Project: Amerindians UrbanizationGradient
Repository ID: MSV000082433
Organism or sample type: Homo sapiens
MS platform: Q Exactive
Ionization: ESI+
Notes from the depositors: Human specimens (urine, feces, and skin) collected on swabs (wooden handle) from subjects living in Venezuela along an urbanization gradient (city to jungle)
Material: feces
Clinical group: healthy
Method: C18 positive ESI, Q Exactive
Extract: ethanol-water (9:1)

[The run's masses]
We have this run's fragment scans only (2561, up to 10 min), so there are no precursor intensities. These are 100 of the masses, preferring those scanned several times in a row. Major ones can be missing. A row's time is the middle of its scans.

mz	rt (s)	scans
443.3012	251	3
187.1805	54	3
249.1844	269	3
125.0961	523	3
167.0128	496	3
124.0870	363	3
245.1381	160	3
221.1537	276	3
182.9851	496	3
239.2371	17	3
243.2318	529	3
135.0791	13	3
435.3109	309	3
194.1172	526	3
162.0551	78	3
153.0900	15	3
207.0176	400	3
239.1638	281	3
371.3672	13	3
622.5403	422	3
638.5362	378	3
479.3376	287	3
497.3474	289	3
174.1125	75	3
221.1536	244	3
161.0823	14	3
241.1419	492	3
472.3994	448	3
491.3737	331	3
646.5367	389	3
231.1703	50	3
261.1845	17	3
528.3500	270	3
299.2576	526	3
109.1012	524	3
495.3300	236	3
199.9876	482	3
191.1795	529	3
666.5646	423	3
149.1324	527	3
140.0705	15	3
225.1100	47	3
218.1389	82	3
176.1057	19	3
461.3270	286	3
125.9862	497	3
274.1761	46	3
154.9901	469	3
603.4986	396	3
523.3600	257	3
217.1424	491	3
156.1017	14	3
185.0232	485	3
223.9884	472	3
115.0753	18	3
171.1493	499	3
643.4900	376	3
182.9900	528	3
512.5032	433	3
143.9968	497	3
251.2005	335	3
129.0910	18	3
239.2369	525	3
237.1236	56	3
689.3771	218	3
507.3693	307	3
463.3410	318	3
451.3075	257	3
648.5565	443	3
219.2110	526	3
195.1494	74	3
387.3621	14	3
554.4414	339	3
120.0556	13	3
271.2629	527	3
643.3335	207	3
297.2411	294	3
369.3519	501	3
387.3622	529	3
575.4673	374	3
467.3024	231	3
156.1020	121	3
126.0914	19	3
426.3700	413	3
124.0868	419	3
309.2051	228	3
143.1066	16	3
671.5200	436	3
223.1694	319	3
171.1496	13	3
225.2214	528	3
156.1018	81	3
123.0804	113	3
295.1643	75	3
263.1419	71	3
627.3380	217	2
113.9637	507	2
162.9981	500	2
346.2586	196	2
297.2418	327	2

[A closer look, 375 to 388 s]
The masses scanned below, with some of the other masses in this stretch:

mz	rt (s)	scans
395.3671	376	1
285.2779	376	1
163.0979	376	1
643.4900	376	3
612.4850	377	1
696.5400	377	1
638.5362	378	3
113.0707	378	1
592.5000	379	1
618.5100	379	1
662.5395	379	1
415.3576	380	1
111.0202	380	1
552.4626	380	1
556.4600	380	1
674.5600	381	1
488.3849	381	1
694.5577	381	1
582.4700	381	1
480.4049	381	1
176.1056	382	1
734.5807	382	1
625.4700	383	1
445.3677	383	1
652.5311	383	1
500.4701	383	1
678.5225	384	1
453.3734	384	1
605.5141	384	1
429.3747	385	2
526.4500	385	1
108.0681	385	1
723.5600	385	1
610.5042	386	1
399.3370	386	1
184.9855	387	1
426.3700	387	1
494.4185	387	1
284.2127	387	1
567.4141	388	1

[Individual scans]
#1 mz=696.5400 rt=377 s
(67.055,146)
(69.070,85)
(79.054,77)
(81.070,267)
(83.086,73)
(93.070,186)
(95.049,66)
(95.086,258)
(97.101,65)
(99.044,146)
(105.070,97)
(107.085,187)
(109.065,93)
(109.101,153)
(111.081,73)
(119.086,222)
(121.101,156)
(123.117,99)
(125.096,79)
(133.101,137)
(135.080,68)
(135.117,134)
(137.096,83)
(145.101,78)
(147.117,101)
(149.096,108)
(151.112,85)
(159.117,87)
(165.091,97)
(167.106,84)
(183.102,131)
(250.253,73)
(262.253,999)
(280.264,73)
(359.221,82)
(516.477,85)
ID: Probably HexCer 32:0;O2, C38H75NO8, as [M+Na]+. Another ion of the same compound would help confirm this. (p = 0.79)

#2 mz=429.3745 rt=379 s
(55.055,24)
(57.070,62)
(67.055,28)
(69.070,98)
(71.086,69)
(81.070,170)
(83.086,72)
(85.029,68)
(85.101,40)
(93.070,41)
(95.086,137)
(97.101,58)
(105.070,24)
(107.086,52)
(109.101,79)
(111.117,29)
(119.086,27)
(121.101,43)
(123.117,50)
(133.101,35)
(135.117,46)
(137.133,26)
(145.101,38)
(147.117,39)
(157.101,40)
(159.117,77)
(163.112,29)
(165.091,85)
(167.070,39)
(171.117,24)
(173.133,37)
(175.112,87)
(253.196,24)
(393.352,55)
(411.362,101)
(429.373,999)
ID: Fragment formulas: 411.362 C29H47O+, 175.112 C12H15O+, 165.091 C10H13O2+, 95.086 C7H11+, 81.070 C6H9+, 69.070 C5H9+. [M+H]+ of C29H48O2; a weak lead is CCC(CCC(C)C1CCC2C3C(=O)C=C4CC(O)CCC4(C)C3CCC12C)C(C)C or something close to it. (p = 0.51).
Chance of each structure for C29H48O2 [M+H]+:
  CCC(CCC(C)C1CCC2C3C(=O)C=C4CC(O)CCC4(C)C3CCC12C)C(C)C, p=0.40
  Stigmastane-3,6-dione, CCC(CCC(C)C1CCC2C3CC(=O)C4CC(=O)CCC4(C)C3CCC12C)C(C)C, p=0.08
  CCC(CCC(C)C1CCC2C3C(C=O)=C4CC(O)CCC4(C)C3CCC12C)C(C)C, p=0.04
  CCC(CCC(C)C1CCC2C3C(=O)C(=O)C4CCCCC4(C)C3CCC12C)C(C)C, p=0.03
  something else, p=0.45

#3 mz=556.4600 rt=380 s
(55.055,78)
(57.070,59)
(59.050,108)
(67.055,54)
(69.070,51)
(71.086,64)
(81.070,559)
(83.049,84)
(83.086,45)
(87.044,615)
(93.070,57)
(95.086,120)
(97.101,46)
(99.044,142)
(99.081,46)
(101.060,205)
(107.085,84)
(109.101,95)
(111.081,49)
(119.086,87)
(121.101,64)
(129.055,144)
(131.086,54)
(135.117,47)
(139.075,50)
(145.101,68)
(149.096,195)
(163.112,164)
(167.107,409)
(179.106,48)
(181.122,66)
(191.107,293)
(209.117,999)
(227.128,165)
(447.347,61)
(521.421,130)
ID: Peaks explained: 209.117 C12H17O3+, 191.107 C12H15O2+, 167.107 C10H15O2+, 101.060 C5H9O2+, 87.044 C4H7O2+, 81.070 C6H9+. Ion C32H62NO6+, likely [M+NH4]+ of C32H58O6; structure open. (p = 0.85)

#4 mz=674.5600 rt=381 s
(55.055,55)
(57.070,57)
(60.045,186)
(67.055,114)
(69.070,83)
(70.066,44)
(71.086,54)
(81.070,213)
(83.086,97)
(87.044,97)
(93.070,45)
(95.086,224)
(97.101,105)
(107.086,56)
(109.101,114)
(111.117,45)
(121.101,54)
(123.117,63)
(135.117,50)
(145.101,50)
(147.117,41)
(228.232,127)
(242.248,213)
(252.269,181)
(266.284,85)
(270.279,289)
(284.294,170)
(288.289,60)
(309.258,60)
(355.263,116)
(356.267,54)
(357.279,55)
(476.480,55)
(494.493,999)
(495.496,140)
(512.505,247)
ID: Appears at about the same time as scan 1, and the two masses fit one molecule, C38H75NO8, as [M+Na]+ there and [M+H]+ here. That would make the ion C38H76NO8+.

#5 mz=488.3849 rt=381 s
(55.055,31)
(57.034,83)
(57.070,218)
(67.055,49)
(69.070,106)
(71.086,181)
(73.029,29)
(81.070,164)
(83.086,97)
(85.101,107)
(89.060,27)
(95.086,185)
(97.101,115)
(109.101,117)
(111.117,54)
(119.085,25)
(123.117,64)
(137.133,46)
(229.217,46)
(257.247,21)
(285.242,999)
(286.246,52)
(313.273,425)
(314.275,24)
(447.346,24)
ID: Candidate ion formulas, none certain: C29H50N3O3+ 0.34. Fragments with one fitting formula: 109.101 C8H13+, 95.086 C7H11+, 81.070 C6H9+, 71.086 C5H11+, 57.070 C4H9+.

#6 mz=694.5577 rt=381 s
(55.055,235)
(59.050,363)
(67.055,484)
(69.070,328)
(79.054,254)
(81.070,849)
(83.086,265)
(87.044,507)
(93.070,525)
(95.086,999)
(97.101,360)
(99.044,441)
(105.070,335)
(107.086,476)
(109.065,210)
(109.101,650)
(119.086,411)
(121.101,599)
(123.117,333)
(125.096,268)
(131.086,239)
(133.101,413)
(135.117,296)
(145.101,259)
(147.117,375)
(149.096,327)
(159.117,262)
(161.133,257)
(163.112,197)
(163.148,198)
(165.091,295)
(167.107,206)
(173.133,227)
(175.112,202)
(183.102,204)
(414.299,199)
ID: Candidate ion formulas, none certain: C41H76NO7+ 0.28. Fragments with one fitting formula: 109.101 C8H13+, 95.086 C7H11+, 93.070 C7H9+, 87.044 C4H7O2+, 81.070 C6H9+.

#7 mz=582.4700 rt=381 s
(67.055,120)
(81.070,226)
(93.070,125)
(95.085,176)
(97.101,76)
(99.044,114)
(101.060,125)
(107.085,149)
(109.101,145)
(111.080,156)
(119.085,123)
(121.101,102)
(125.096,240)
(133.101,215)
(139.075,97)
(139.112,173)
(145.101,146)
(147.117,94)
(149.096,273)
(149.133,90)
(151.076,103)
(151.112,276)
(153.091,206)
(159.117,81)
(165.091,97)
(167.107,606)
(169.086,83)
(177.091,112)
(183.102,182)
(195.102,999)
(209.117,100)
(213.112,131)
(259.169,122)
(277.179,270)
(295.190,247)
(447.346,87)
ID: Candidate ion formulas, none certain: C34H64NO6+ 0.34. Fragments with one fitting formula: 145.101 C11H13+, 109.101 C8H13+, 107.085 C8H11+, 95.085 C7H11+, 81.070 C6H9+.

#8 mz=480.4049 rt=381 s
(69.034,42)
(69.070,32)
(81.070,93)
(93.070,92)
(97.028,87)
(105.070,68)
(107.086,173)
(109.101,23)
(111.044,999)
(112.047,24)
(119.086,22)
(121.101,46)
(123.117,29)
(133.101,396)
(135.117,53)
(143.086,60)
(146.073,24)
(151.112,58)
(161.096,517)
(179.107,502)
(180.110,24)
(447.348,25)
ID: Fragment formulas: 161.096 C11H13O+, 111.044 C6H7O2+. Ion C29H54NO4+, likely [M+NH4]+ of C29H50O4; structure open. (p = 0.98)

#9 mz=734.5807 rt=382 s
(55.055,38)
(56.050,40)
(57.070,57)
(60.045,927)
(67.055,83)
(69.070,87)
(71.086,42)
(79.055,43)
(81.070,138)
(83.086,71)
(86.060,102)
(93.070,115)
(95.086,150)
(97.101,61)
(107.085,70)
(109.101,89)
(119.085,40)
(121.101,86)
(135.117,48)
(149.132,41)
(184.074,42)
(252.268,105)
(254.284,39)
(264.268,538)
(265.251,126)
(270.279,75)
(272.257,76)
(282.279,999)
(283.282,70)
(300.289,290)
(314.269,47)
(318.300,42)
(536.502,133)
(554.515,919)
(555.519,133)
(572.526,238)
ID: Assigned ions: 572.526 C34H70NO5+, 554.515 C34H68NO4+, 300.289 C18H38NO2+, 282.279 C18H36NO+, 264.268 C18H34N+, 60.045 C2H6NO+. Ion C40H80NO10+, likely [M+H]+ of C40H79NO10; structure open. (p = 0.99)

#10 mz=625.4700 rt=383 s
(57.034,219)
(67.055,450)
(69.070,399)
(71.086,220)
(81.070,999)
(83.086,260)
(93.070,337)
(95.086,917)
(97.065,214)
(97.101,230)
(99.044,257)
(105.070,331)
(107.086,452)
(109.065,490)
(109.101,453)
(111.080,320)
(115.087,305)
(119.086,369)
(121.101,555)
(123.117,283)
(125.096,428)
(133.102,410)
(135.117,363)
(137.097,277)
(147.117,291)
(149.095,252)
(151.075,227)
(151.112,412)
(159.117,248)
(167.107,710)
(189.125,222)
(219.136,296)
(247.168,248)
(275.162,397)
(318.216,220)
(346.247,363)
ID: Fragments with one fitting formula: 109.101 C8H13+, 107.086 C8H11+, 95.086 C7H11+, 81.070 C6H9+, 67.055 C5H7+.

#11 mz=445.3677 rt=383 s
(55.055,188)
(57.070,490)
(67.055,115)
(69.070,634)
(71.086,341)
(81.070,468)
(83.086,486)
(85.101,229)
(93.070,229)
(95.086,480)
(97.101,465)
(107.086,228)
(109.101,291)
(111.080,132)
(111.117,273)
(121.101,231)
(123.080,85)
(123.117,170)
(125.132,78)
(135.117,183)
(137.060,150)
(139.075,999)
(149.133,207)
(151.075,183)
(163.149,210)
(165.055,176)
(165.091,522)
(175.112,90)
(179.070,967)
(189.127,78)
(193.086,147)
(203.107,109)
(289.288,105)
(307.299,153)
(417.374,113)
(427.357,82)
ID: Assigned ions: 179.070 C10H11O3+, 165.091 C10H13O2+, 139.075 C8H11O2+, 69.070 C5H9+. The ion is C29H49O3+. (p = 0.98)

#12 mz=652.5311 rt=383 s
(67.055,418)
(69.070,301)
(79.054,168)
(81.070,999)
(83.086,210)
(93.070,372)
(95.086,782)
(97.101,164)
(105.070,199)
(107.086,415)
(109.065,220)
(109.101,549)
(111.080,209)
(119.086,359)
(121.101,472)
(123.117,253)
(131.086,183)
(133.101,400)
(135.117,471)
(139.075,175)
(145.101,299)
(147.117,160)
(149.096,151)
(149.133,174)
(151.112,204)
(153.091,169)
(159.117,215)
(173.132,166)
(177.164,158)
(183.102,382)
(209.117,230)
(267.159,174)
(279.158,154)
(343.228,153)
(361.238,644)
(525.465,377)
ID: Assigned ions: 361.238 C22H33O4+, 95.086 C7H11+, 81.070 C6H9+. Best ion formula, uncertain: C42H70NO4+. (p = 0.55)

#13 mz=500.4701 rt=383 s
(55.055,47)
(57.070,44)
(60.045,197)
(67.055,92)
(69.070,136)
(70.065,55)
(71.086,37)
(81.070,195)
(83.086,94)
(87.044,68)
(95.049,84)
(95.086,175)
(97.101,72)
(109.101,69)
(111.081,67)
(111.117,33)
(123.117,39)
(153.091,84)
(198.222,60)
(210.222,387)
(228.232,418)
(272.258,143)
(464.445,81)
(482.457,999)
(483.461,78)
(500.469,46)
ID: Assigned product ions: 482.457 C30H60NO3+, 228.232 C14H30NO+, 210.222 C14H28N+, 60.045 C2H6NO+. Probably Cer 30:0;O3, C30H61NO4, as [M+H]+. (p = 0.74)

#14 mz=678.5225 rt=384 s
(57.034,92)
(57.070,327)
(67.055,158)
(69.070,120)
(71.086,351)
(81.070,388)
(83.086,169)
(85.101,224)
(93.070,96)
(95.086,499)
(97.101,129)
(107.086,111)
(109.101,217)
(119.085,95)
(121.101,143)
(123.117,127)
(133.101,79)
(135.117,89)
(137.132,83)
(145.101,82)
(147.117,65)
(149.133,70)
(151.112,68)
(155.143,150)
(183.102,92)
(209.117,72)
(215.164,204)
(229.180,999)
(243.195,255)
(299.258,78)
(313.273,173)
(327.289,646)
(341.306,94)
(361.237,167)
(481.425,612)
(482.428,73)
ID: Candidate ion formulas, none certain: C40H73NO5P+ 0.24. Fragments with one fitting formula: 95.086 C7H11+, 85.101 C6H13+, 81.070 C6H9+, 71.086 C5H11+, 57.070 C4H9+.

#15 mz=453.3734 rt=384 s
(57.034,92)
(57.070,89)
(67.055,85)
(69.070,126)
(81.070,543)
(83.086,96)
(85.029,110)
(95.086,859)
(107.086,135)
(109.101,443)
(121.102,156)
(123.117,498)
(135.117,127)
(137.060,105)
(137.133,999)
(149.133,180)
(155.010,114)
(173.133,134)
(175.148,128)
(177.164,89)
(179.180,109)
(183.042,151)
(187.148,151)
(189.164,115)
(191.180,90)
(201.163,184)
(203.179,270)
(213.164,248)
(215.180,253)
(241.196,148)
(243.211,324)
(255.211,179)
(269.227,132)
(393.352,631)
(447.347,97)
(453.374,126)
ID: Peaks explained: 393.352 C29H45+, 137.133 C10H17+, 123.117 C9H15+, 109.101 C8H13+, 95.086 C7H11+, 81.070 C6H9+. The ion is C31H49O2+. (p = 1.00)

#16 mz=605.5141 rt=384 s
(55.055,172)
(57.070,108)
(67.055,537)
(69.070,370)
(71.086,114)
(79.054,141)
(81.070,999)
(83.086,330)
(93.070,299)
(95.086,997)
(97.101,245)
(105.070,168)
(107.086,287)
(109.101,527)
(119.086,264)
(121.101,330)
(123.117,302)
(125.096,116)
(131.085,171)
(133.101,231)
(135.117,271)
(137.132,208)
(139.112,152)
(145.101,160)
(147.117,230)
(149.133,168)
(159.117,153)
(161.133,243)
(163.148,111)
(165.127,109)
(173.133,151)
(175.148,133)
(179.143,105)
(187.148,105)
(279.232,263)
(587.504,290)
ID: Peaks explained: 109.101 C8H13+, 95.086 C7H11+, 81.070 C6H9+, 67.055 C5H7+. Best ion formula, uncertain: C36H70NaO5+.

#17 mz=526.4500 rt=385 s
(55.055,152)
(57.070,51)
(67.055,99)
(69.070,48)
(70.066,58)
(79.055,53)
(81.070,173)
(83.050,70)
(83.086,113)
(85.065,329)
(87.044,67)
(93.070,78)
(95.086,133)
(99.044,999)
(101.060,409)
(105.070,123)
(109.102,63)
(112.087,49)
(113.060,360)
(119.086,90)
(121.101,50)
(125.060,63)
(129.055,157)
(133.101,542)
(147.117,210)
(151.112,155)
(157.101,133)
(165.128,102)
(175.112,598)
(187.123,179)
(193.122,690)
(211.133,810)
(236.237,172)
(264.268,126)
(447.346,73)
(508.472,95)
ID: Fragments with one fitting formula: 157.101 C12H13+, 147.117 C11H15+, 95.086 C7H11+, 81.070 C6H9+, 55.055 C4H7+.

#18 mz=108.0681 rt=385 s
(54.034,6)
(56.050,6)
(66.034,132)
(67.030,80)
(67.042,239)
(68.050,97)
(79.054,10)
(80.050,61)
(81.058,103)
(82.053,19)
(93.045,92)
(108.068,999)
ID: Mass differences fit HCN to 81.058. Fragments with one fitting formula: 93.045 C5H5N2+, 80.050 C5H6N+, 68.050 C4H6N+, 67.030 C3H3N2+, 66.034 C4H4N+.

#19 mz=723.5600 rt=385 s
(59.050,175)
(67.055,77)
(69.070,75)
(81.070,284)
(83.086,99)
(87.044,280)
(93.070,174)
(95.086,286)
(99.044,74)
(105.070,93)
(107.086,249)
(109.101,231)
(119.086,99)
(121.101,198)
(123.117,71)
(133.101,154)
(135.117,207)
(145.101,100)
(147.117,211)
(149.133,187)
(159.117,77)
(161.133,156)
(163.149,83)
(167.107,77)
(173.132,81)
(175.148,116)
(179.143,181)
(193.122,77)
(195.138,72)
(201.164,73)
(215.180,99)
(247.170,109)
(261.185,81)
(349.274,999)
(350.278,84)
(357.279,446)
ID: Candidate ion formulas, none certain: C39H79O11+ 0.23; C46H75O6+ 0.09. Fragments with one fitting formula: 109.101 C8H13+, 107.086 C8H11+, 95.086 C7H11+, 87.044 C4H7O2+, 81.070 C6H9+.

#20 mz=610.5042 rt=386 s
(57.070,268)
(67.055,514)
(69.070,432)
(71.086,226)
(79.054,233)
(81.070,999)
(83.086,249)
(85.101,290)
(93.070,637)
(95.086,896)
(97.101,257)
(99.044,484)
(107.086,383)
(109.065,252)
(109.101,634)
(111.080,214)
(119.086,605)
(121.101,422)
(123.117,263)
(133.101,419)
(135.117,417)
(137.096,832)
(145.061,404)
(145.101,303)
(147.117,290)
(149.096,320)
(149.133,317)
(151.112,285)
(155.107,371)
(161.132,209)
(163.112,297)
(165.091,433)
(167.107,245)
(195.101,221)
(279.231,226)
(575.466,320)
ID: Ion C36H68NO6+, likely [M+NH4]+ of C36H64O6; structure open. (p = 0.82)

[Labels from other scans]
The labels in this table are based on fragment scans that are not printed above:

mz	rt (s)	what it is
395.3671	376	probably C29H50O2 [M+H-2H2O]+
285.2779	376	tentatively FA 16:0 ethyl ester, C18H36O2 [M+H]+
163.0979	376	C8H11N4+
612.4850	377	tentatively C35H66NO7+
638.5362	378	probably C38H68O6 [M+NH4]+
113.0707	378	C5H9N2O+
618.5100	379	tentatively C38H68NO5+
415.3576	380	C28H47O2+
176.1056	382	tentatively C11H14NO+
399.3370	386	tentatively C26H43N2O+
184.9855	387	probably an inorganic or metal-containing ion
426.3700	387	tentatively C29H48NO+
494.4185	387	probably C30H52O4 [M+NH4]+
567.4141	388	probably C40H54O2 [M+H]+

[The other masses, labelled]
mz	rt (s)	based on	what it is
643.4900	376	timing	probably [M+Na]+ of the molecule that gives 638.5362 (C38H68O6)
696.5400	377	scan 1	likely HexCer 32:0;O2, C38H75NO8 [M+Na]+
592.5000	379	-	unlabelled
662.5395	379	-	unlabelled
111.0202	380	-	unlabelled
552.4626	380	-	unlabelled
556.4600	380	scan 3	probably C32H58O6 [M+NH4]+
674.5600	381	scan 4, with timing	probably [M+H]+ of the molecule that gives 696.5400 (likely HexCer 32:0;O2)
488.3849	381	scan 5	unlabelled
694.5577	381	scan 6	unlabelled
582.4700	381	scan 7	unlabelled
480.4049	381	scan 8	probably C29H50O4 [M+NH4]+
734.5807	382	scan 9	probably C40H79NO10 [M+H]+
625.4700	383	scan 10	unlabelled
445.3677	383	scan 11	C29H49O3+
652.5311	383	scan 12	tentatively C42H70NO4+
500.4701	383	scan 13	likely Cer 30:0;O3, C30H61NO4 [M+H]+
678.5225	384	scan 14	unlabelled
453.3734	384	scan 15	C31H49O2+
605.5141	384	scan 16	tentatively C36H70NaO5+
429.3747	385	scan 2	tentatively CCC(CCC(C)C1CCC2C3C(=O)C=C4CC(O)CCC4(C)C3CCC12C)C(C)C or an isomer, C29H48O2 [M+H]+
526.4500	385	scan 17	unlabelled
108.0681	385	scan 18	unlabelled
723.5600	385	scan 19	unlabelled
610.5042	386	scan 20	probably C36H64O6 [M+NH4]+
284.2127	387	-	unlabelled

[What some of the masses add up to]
- At 377 s, 2 masses probably come from one molecule, likely HexCer 32:0;O2 (C38H75NO8): 696.5400 [M+Na]+ and 674.5600 [M+H]+.
- At 378 s, 2 masses probably come from one molecule, C38H68O6: 638.5362 [M+NH4]+ and 643.4900 [M+Na]+.